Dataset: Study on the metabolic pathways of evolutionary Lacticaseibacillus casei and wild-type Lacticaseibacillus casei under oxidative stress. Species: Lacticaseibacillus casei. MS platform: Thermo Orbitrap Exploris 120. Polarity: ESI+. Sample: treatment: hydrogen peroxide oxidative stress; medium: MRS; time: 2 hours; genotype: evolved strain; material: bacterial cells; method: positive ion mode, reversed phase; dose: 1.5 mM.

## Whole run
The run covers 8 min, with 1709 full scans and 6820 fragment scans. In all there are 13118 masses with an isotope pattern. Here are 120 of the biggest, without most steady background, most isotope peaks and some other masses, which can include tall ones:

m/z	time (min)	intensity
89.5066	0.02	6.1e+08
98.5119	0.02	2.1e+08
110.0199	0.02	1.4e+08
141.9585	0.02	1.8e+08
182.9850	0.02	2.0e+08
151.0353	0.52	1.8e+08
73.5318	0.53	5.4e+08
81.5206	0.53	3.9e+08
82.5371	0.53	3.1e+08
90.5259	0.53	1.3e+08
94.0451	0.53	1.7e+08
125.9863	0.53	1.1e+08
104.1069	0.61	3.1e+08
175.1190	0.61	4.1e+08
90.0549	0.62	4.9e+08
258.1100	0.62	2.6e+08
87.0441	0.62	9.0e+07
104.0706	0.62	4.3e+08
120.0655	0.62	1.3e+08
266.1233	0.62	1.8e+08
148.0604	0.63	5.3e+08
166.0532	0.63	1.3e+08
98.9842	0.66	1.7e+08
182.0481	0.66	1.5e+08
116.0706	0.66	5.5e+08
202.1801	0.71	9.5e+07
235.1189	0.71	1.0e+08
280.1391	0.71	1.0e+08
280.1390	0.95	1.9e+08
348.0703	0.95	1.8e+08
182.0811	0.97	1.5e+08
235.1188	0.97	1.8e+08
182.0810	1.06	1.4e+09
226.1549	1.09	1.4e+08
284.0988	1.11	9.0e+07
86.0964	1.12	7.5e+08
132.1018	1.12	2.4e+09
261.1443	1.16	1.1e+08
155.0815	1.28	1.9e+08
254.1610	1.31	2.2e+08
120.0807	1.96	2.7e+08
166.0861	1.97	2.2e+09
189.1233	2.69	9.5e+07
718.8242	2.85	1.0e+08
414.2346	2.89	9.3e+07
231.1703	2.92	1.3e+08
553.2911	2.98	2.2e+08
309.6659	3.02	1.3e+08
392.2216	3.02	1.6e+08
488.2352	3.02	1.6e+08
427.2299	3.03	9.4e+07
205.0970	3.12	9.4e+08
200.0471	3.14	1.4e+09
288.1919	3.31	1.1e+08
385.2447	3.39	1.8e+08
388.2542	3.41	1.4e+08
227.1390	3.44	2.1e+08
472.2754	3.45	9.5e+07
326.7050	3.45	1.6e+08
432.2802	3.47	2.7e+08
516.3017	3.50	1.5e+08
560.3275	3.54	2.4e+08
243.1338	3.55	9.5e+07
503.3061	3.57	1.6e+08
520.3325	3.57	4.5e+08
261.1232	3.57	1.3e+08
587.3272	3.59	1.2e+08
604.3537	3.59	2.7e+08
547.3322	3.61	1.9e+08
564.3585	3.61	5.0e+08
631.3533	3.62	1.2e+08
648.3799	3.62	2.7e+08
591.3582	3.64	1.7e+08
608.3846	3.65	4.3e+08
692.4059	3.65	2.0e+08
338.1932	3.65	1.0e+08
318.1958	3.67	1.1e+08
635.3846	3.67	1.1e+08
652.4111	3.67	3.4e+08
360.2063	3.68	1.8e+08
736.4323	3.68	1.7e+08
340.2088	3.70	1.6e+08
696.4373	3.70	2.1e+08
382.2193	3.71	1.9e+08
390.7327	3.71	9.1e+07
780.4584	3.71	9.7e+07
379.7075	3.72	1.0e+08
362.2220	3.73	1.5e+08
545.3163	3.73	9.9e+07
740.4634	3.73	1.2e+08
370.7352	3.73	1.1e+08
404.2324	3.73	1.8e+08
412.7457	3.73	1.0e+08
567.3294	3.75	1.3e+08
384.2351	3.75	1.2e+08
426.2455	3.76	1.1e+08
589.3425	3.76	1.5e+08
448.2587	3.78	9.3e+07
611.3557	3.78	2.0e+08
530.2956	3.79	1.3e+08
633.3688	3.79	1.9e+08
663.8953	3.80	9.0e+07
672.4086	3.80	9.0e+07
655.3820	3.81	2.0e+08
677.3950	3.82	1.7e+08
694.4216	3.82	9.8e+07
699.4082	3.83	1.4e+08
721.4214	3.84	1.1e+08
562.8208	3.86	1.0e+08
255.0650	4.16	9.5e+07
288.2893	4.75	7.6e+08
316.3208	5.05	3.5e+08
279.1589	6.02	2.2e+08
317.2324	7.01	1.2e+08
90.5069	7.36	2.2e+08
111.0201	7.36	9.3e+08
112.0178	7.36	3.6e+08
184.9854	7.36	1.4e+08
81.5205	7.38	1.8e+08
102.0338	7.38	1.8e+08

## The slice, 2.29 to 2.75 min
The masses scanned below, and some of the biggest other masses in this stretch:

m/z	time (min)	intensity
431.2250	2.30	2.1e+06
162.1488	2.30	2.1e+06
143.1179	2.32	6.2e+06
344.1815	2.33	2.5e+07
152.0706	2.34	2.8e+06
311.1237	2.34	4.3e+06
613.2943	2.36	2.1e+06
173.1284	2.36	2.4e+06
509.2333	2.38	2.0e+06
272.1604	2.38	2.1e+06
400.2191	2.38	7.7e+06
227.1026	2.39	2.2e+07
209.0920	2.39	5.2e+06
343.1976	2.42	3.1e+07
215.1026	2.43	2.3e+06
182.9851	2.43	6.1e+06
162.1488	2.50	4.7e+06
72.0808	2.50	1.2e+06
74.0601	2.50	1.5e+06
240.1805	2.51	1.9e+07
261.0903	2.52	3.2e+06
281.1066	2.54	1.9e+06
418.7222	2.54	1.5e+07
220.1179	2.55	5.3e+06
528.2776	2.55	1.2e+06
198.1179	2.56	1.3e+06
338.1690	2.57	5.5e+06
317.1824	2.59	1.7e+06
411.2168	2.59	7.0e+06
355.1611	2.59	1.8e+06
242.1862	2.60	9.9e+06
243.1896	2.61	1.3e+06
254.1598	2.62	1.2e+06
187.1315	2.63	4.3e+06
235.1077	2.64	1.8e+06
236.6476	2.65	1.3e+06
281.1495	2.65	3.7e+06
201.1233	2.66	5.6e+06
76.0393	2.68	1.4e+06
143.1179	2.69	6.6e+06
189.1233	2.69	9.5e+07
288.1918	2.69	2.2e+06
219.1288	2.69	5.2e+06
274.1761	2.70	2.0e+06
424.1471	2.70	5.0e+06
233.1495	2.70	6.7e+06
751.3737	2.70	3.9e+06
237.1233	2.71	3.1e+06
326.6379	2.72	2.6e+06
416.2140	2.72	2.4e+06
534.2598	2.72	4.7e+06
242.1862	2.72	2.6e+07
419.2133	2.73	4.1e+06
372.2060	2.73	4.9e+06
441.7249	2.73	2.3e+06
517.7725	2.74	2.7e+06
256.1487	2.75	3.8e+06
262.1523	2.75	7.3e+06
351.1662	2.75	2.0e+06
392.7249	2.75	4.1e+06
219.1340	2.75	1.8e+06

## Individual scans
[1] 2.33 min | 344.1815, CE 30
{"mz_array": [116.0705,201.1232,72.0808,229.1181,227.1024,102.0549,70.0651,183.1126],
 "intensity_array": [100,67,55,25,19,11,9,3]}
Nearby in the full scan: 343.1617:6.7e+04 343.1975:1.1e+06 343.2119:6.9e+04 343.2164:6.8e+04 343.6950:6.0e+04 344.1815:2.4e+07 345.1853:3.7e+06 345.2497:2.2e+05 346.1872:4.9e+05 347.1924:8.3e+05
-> Ion C15H26N3O6+, likely [M+H]+ of C15H25N3O6; structure open. Confidence 1.00.
Assigned peaks:
70.0651: C4H8N+
72.0808: C4H10N+
102.0549: C4H8NO2+
116.0705: C5H10NO2+
201.1232: C9H17N2O3+
227.1024: C10H15N2O4+
229.1181: C10H17N2O4+
Candidates for C15H25N3O6 [M+H]+, with the chance of each:
Val-Glu-Pro, CC(C)C(N)C(=O)NC(CCC(=O)O)C(=O)N1CCCC1C(=O)O, p=0.38
Glu-Val-Pro, CC(C)C(NC(=O)C(N)CCC(=O)O)C(=O)N1CCCC1C(=O)O, p=0.11
not listed, p=0.51

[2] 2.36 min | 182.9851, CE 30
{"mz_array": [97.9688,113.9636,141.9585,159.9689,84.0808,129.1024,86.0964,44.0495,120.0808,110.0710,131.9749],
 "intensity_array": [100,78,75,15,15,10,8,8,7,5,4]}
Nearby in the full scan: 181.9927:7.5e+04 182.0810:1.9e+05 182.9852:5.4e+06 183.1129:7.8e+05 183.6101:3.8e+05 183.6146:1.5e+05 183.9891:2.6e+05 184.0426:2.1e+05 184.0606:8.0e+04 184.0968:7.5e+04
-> Reads as inorganic or metal-containing ion. Confidence 0.80.

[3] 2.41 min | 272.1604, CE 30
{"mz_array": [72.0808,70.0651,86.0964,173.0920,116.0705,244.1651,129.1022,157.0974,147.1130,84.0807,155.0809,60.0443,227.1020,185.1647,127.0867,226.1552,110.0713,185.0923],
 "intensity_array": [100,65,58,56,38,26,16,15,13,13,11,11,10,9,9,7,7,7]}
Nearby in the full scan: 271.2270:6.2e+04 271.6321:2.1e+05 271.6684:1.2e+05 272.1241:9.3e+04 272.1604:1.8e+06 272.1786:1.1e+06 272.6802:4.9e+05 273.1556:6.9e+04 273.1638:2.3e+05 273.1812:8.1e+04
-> Ion C12H22N3O4+, likely [M+H]+ of C12H21N3O4; structure open. Confidence 0.97.
Assigned peaks:
60.0443: C2H6NO+
70.0651: C4H8N+
72.0808: C4H10N+
84.0807: C5H10N+
86.0964: C5H12N+
110.0713: C5H8N3+
116.0705: C5H10NO2+
127.0867: C6H11N2O+
129.1022: C6H13N2O+
147.1130: C6H15N2O2+
155.0809: C7H11N2O2+
157.0974: C7H13N2O2+
173.0920: C7H13N2O3+ (C5H9NO lost)
185.0923: C8H13N2O3+ (C4H9NO lost)
185.1647: C10H21N2O+ (C2HNO3 lost)
226.1552: C11H20N3O2+ (CH2O2 lost)
227.1020: C10H15N2O4+ (C2H7N lost)
244.1651: C11H22N3O3+ (CO lost)
Candidates for C12H21N3O4 [M+H]+, with the chance of each:
Val-Gly-Pro, CC(C)C(N)C(=O)NCC(=O)N1CCCC1C(=O)O, p=0.18
Gly-Val-Pro, CC(C)C(NC(=O)CN)C(=O)N1CCCC1C(=O)O, p=0.07
not listed, p=0.75

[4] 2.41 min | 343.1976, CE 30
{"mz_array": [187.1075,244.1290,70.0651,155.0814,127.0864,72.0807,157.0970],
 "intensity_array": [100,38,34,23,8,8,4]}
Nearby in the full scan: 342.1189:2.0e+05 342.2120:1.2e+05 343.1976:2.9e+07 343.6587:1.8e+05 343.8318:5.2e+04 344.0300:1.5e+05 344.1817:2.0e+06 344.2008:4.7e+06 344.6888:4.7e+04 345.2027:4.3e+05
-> Ion C15H27N4O5+, likely [M+H]+ of C15H26N4O5; structure open. Confidence 0.97.
Assigned peaks:
70.0651: C4H8N+
72.0807: C4H10N+
127.0864: C6H11N2O+
155.0814: C7H11N2O2+
157.0970: C7H13N2O2+
187.1075: C8H15N2O3+
244.1290: C10H18N3O4+ (C5H9NO lost)
Candidates for C15H26N4O5 [M+H]+, with the chance of each:
CC(NC(=O)C1CCCN1C(=O)CNC(=O)C(N)C(C)C)C(=O)O (in silico), p=0.22
not listed, p=0.78

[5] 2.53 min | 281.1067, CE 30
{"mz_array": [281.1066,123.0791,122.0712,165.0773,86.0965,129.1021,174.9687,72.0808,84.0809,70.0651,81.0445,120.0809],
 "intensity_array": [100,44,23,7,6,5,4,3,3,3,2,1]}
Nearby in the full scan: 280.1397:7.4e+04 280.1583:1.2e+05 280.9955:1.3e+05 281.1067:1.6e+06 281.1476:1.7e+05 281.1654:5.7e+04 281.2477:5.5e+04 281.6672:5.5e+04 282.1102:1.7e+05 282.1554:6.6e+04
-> [M+H]+ of C12H16N4O2S; best candidate, uncertain: Cc1ncc(Cn2c(C)c(CCO)sc2=O)c(N)n1. Confidence 0.63.
Assigned peaks:
70.0651: C4H8N+
72.0808: C4H10N+
81.0445: C4H5N2+
84.0809: C5H10N+
86.0965: C5H12N+
122.0712: C6H8N3+
123.0791: C6H9N3+•
129.1021: C6H13N2O+
165.0773: C7H9N4O+
281.1066: C12H17N4O2S+ precursor
Candidates for C12H16N4O2S [M+H]+, with the chance of each:
Cc1ncc(Cn2c(C)c(CCO)sc2=O)c(N)n1, p=0.63
not listed, p=0.37

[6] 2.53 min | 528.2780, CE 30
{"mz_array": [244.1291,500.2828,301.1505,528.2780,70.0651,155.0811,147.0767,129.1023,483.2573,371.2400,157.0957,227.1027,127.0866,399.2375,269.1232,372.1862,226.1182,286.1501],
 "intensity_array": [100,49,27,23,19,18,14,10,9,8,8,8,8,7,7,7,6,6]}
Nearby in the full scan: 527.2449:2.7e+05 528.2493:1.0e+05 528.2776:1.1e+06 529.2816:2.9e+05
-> Ion C22H38N7O8+, likely [M+H]+ of C22H37N7O8; structure open. Confidence 0.78.
Assigned peaks:
70.0651: C4H8N+
127.0866: C6H11N2O+
129.1023: C6H13N2O+
147.0767: C5H11N2O3+
155.0811: C7H11N2O2+
226.1182: C10H16N3O3+
227.1027: C10H15N2O4+
244.1291: C10H18N3O4+
269.1232: C10H21O8+
301.1505: C12H21N4O5+
371.2400: C16H31N6O4+
483.2573: C21H35N6O7+ (CH3NO lost)
500.2828: C21H38N7O7+ (CO lost)
528.2780: C22H38N7O8+ precursor

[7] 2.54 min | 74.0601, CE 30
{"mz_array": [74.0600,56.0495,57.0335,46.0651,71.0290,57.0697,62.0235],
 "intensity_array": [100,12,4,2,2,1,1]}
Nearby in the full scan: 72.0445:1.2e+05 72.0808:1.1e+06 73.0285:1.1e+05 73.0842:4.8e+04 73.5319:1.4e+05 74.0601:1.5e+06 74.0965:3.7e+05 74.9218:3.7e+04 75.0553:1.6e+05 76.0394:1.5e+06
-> Ion C3H8NO+, likely [M+H]+ of C3H7NO; structure open. Confidence 0.95.
Assigned peaks:
46.0651: C2H8N+ (CO lost)
56.0495: C3H6N+ (H2O lost)
57.0335: C3H5O+ (NH3 lost)
74.0600: C3H8NO+ precursor
Candidates for C3H7NO [M+H]+, with the chance of each:
Aminoacetone, CC(=O)CN, p=0.35
Propanamide, CCC(N)=O, p=0.04
3-Aminopropanal, NCCC=O, p=0.03
not listed, p=0.58

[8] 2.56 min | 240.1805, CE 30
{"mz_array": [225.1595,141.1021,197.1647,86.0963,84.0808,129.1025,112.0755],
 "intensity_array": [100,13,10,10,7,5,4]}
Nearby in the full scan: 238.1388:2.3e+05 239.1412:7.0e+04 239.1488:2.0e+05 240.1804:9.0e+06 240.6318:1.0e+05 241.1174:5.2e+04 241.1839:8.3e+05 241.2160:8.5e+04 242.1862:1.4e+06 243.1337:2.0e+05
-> Best ion formula, uncertain: C10H26NO5+. A better scan would help confirm this. Much of the strong signal is not assigned to this ion.

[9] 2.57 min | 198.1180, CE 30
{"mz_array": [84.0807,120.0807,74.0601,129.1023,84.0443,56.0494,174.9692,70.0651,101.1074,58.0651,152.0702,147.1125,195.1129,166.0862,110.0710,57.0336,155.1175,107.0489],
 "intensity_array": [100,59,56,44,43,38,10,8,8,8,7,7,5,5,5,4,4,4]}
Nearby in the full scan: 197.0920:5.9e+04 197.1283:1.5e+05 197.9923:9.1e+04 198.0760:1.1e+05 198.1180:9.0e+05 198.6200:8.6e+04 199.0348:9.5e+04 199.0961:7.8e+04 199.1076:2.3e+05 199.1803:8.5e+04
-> No formula scored well. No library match.

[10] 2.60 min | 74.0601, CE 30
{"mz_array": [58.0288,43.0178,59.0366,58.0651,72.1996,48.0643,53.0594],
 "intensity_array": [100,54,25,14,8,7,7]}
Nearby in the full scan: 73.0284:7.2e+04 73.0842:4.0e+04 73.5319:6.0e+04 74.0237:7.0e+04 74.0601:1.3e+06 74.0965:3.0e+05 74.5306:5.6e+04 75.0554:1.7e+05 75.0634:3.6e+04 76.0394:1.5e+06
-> Tentatively N-Methylacetamide, CNC(C)=O or a related isomer (C3H7NO, [M+H]+). Confidence 0.51.
Assigned peaks:
43.0178: C2H3O+ (CH5N lost)
58.0288: C2H4NO+ (CH4 lost)
Candidates for C3H7NO [M+H]+, with the chance of each:
N-Methylacetamide, CNC(C)=O, p=0.46
not listed, p=0.54

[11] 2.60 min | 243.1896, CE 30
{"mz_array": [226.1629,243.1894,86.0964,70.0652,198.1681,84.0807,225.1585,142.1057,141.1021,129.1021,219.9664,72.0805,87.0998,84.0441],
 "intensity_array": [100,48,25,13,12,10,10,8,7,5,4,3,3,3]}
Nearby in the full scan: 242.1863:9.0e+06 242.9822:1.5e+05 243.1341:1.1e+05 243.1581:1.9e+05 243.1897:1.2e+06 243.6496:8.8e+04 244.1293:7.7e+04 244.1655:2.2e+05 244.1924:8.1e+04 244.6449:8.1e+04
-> Composition C12H24N3O2+; not identified further. What was isolated is the M+1 isotope of that ion.

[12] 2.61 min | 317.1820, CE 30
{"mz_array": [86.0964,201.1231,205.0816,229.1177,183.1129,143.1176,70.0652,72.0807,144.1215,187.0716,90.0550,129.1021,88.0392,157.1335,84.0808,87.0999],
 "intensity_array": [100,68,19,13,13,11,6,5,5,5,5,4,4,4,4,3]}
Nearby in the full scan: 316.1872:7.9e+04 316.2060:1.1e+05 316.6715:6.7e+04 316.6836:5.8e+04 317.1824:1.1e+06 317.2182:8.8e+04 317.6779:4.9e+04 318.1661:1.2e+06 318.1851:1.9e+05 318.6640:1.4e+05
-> Composition C13H25N4O5+; not identified further. Another ion of the same compound would help confirm this. Confidence 0.95.
Assigned peaks:
70.0652: C4H8N+
72.0807: C4H10N+
86.0964: C5H12N+
88.0392: C3H6NO2+
90.0550: C3H8NO2+
129.1021: C6H13N2O+
143.1176: C7H15N2O+
157.1335: C8H17N2O+
183.1129: C9H15N2O2+
187.0716: C7H11N2O4+
201.1231: C9H17N2O3+
205.0816: C7H13N2O5+
229.1177: C10H17N2O4+ (C3H8N2O lost)

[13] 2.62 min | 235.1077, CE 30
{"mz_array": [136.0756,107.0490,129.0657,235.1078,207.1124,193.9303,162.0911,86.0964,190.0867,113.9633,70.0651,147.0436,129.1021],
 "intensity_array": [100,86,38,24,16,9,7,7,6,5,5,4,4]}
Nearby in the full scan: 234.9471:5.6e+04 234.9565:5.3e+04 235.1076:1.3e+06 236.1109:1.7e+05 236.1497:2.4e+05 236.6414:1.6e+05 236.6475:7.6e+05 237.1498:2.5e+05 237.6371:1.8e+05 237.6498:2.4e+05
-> Tentatively cyclo(L-Tyr-Ala), CC1NC(=O)C(Cc2ccc(O)cc2)NC1=O or a related isomer (C12H14N2O3, [M+H]+). Confidence 0.69.
Assigned peaks:
70.0651: C4H8N+
107.0490: C7H7O+
129.0657: C5H9N2O2+
136.0756: C8H10NO+ (C4H5NO2 lost)
162.0911: C10H12NO+ (C2H3NO2 lost)
190.0867: C11H12NO2+ (CH3NO lost)
207.1124: C11H15N2O2+ (CO lost)
235.1078: C12H15N2O3+ precursor

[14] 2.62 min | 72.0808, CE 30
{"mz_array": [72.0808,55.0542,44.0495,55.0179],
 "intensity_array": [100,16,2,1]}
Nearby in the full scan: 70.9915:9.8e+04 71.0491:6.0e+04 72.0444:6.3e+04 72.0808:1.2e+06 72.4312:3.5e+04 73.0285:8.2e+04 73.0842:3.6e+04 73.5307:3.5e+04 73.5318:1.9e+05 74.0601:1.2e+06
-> Ion C4H10N+, likely [M+H]+ of C4H9N; structure open. Confidence 0.97.
Assigned peaks:
44.0495: C2H6N+ (C2H4 lost)
55.0542: C4H7+ (NH3 lost)
72.0808: C4H10N+ precursor
Candidates for C4H9N [M+H]+, with the chance of each:
Pyrrolidine, C1CCNC1, p=0.16
not listed, p=0.84

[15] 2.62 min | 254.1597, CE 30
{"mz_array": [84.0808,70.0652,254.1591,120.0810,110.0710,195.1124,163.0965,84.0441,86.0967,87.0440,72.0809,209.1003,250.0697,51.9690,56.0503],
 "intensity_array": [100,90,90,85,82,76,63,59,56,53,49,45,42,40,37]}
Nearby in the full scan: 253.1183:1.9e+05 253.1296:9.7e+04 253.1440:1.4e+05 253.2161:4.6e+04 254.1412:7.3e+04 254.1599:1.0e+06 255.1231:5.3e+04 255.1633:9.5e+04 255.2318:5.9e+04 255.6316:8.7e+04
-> Best ion formula, uncertain: C10H24NO6+. The call may need more than this one scan. Confidence 0.84.
Assigned peaks:
87.0440: C4H7O2+
163.0965: C7H15O4+ (C3H9NO2 lost)
254.1591: C10H24NO6+ precursor

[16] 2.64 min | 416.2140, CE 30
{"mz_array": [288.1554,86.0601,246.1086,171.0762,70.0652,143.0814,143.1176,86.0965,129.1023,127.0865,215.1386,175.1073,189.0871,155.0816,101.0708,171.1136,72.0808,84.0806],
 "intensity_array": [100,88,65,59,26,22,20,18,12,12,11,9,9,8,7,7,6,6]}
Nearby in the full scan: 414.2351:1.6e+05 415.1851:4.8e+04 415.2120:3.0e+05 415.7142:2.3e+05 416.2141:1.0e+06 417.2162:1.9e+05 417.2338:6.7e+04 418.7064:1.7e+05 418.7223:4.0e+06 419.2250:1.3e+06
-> Ion C17H30N5O7+, likely [M+H]+ of C17H29N5O7; structure open. Confidence 0.81.
Assigned peaks:
70.0652: C4H8N+
72.0808: C4H10N+
84.0806: C5H10N+
86.0601: C4H8NO+
86.0965: C5H12N+
101.0708: C4H9N2O+
127.0865: C6H11N2O+
129.1023: C6H13N2O+
143.0814: C6H11N2O2+
143.1176: C7H15N2O+
155.0816: C7H11N2O2+
171.0762: C7H11N2O3+
171.1136: C8H15N2O2+
175.1073: C7H15N2O3+
189.0871: C7H13N2O4+
215.1386: C10H19N2O3+
246.1086: C9H16N3O5+
288.1554: C12H22N3O5+

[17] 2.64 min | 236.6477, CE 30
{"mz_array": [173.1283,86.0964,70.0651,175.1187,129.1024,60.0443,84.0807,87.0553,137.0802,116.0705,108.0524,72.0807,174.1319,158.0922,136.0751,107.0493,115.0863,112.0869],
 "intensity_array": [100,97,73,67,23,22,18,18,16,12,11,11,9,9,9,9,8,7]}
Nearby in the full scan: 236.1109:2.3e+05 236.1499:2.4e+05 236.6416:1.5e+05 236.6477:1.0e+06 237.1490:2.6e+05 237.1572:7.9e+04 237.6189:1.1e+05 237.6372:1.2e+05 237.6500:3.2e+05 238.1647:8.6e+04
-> No formula scored well. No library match. The spectrum may be mixed.

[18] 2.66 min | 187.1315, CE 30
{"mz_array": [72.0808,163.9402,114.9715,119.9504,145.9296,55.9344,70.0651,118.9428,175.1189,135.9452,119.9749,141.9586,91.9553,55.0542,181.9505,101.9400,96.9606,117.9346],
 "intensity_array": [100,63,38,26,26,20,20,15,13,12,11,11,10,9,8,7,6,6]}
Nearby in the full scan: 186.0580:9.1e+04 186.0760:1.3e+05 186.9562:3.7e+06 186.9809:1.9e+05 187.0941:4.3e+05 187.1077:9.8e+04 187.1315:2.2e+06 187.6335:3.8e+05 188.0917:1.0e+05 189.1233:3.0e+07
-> Fragments with one fitting formula: 55.0542 C4H7+. No formula scored well. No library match. The spectrum may be mixed.

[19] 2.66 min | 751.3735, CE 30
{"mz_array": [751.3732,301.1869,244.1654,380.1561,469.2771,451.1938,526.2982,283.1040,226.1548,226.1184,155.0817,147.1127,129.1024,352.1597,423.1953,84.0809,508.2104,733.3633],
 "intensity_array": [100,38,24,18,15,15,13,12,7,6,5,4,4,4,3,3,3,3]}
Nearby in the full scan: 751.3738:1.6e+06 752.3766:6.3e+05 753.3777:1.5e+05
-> Ion C32H51N10O11+, likely [M+H]+ of C32H50N10O11; structure open. Confidence 0.71.
Assigned peaks:
84.0809: C5H10N+
129.1024: C6H13N2O+
147.1127: C6H15N2O2+
155.0817: C7H11N2O2+
226.1184: C10H16N3O3+
226.1548: C11H20N3O2+
244.1654: C11H22N3O3+
301.1869: C13H25N4O4+
352.1597: C14H26NO9+
451.1938: C19H27N6O7+
508.2104: C16H30N9O10+
733.3633: C32H49N10O10+ (H2O lost)
751.3732: C32H51N10O11+ precursor

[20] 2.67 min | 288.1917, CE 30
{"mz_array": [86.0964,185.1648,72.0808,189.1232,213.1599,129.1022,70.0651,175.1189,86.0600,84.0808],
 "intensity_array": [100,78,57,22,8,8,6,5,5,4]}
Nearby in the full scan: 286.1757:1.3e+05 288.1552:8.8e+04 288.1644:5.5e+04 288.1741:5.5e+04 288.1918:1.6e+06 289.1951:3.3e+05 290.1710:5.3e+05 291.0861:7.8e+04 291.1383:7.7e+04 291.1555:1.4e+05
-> Tentatively Ile-Val-Gly, CCC(C)C(N)C(=O)NC(C(=O)NCC(=O)O)C(C)C or a related isomer (C13H25N3O4, [M+H]+). Confidence 0.51.
Assigned peaks:
70.0651: C4H8N+
72.0808: C4H10N+
86.0600: C4H8NO+
86.0964: C5H12N+
129.1022: C6H13N2O+
185.1648: C10H21N2O+
189.1232: C8H17N2O3+ (C5H9NO lost)
213.1599: C11H21N2O2+ (C2H5NO2 lost)
Candidates for C13H25N3O4 [M+H]+, with the chance of each:
Ile-Val-Gly, CCC(C)C(N)C(=O)NC(C(=O)NCC(=O)O)C(C)C, p=0.43
Val-Ile-Gly, CCC(C)C(NC(=O)C(N)C(C)C)C(=O)NCC(=O)O, p=0.04
not listed, p=0.53

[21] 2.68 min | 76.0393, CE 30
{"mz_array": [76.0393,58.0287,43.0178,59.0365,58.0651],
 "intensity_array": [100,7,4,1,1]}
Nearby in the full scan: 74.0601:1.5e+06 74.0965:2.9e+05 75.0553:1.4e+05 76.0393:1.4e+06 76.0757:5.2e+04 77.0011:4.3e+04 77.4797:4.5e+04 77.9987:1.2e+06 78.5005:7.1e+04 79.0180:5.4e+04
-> [M+H]+ of C2H5NO2; best candidate, uncertain: Acetohydroxamic acid, CC(=O)NO. Confidence 0.54.
Assigned peaks:
58.0287: C2H4NO+ (H2O lost)
76.0393: C2H6NO2+ precursor
Candidates for C2H5NO2 [M+H]+, with the chance of each:
Acetohydroxamic acid, CC(=O)NO, p=0.54
Glycine, NCC(=O)O, p=0.06
not listed, p=0.40

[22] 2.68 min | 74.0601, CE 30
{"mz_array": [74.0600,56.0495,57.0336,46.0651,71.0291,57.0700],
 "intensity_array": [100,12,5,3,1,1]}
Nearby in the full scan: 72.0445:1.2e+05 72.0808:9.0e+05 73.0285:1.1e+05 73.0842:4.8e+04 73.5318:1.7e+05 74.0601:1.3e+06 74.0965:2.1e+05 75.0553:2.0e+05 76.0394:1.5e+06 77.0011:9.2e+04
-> Composition C3H8NO+; not identified further. May be an in-source fragment. Confidence 1.00.
Assigned peaks:
46.0651: C2H8N+ (CO lost)
56.0495: C3H6N+ (H2O lost)
57.0336: C3H5O+ (NH3 lost)
74.0600: C3H8NO+ precursor

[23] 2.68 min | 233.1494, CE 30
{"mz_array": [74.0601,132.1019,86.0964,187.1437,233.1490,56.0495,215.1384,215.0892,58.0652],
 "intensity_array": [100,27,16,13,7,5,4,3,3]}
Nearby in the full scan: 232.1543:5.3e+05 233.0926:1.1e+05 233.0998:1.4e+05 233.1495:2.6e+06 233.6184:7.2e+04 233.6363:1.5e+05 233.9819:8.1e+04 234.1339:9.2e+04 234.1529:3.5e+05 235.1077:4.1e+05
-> Ion C10H21N2O4+, likely [M+H]+ of C10H20N2O4; structure open. Confidence 0.99.
Assigned peaks:
56.0495: C3H6N+
74.0601: C3H8NO+
86.0964: C5H12N+
132.1019: C6H14NO2+
187.1437: C9H19N2O2+ (CH2O2 lost)
233.1490: C10H21N2O4+ precursor

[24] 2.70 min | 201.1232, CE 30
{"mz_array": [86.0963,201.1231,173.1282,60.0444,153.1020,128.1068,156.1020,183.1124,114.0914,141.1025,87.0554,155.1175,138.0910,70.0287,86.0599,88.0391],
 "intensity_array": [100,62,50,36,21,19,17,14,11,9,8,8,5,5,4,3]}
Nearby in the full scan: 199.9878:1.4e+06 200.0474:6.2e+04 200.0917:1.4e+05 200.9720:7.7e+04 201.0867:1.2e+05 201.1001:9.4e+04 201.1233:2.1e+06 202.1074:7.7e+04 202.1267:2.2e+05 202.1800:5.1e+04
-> Composition C9H17N2O3+; not identified further. Confidence 1.00. Likely class: Carboxylic acids and derivatives. May be an in-source fragment.
Assigned peaks:
60.0444: C2H6NO+
70.0287: C3H4NO+
86.0963: C5H12N+
87.0554: C3H7N2O+
114.0914: C6H12NO+ (C3H5NO2 lost)
128.1068: C7H14NO+ (C2H3NO2 lost)
138.0910: C8H12NO+ (CH5NO2 lost)
141.1025: C7H13N2O+ (C2H4O2 lost)
153.1020: C8H13N2O+ (CH4O2 lost)
155.1175: C8H15N2O+ (CH2O2 lost)
156.1020: C8H14NO2+ (CH3NO lost)
173.1282: C8H17N2O2+ (CO lost)
183.1124: C9H15N2O2+ (H2O lost)
201.1231: C9H17N2O3+ precursor

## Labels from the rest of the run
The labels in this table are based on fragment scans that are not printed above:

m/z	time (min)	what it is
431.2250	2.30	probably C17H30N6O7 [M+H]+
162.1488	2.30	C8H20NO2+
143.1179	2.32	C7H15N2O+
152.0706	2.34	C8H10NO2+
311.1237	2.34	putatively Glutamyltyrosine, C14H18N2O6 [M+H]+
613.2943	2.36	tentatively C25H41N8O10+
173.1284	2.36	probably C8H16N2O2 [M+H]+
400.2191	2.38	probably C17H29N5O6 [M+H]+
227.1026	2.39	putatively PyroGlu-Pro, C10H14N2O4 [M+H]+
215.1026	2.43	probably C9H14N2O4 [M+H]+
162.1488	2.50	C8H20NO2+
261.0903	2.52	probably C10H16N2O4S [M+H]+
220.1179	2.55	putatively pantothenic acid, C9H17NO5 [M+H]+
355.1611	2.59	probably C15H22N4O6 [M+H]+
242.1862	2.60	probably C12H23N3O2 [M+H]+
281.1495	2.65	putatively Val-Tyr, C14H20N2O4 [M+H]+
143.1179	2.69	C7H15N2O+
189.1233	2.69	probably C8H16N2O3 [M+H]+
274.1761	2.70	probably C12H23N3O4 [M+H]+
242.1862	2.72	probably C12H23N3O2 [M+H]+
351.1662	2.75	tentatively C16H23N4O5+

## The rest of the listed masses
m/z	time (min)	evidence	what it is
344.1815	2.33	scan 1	probably C15H25N3O6 [M+H]+
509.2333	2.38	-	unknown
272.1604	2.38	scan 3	probably C12H21N3O4 [M+H]+
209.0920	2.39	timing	probably [M+H-H2O]+ of the molecule that gives 227.1026 (putatively PyroGlu-Pro)
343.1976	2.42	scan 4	probably C15H26N4O5 [M+H]+
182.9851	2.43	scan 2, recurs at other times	probably an inorganic or metal-containing ion (perhaps background, or a peak's tail)
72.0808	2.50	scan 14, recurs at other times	probably C4H9N [M+H]+ (perhaps background, or a peak's tail)
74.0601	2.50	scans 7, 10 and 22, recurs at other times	tentatively N-Methylacetamide or an isomer, C3H7NO [M+H]+ (perhaps background, or a peak's tail)
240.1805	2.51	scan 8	tentatively C10H26NO5+ (the spectrum may be mixed)
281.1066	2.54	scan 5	tentatively Cc1ncc(Cn2c(C)c(CCO)sc2=O)c(N)n1, C12H16N4O2S [M+H]+
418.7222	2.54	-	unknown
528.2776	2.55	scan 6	probably C22H37N7O8 [M+H]+
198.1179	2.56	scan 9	unknown
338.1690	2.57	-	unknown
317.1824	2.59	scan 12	probably C13H25N4O5+
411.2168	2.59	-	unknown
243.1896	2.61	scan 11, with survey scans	probably an isotope peak of 242.1862
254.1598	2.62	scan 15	tentatively C10H24NO6+
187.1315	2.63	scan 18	unknown
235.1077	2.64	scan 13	tentatively cyclo(L-Tyr-Ala) or an isomer, C12H14N2O3 [M+H]+
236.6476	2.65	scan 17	unknown
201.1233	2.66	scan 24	C9H17N2O3+
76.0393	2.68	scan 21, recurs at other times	tentatively Acetohydroxamic acid, C2H5NO2 [M+H]+ (perhaps background, or a peak's tail)
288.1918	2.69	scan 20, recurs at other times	tentatively Ile-Val-Gly or an isomer, C13H25N3O4 [M+H]+ (perhaps background, or a peak's tail)
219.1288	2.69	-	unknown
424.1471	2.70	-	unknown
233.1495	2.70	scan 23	probably C10H20N2O4 [M+H]+
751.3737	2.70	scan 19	probably C32H50N10O11 [M+H]+
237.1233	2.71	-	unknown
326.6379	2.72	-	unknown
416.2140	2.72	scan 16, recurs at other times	probably C17H29N5O7 [M+H]+ (perhaps background, or a peak's tail)
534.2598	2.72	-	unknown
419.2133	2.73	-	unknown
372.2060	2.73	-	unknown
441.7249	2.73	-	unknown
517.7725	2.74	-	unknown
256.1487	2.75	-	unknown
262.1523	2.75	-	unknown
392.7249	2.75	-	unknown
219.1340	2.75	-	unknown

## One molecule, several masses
- At 2.39 min, 2 masses probably come from one molecule, putatively PyroGlu-Pro (C10H14N2O4): 227.1026 [M+H]+ and 209.0920 [M+H-H2O]+.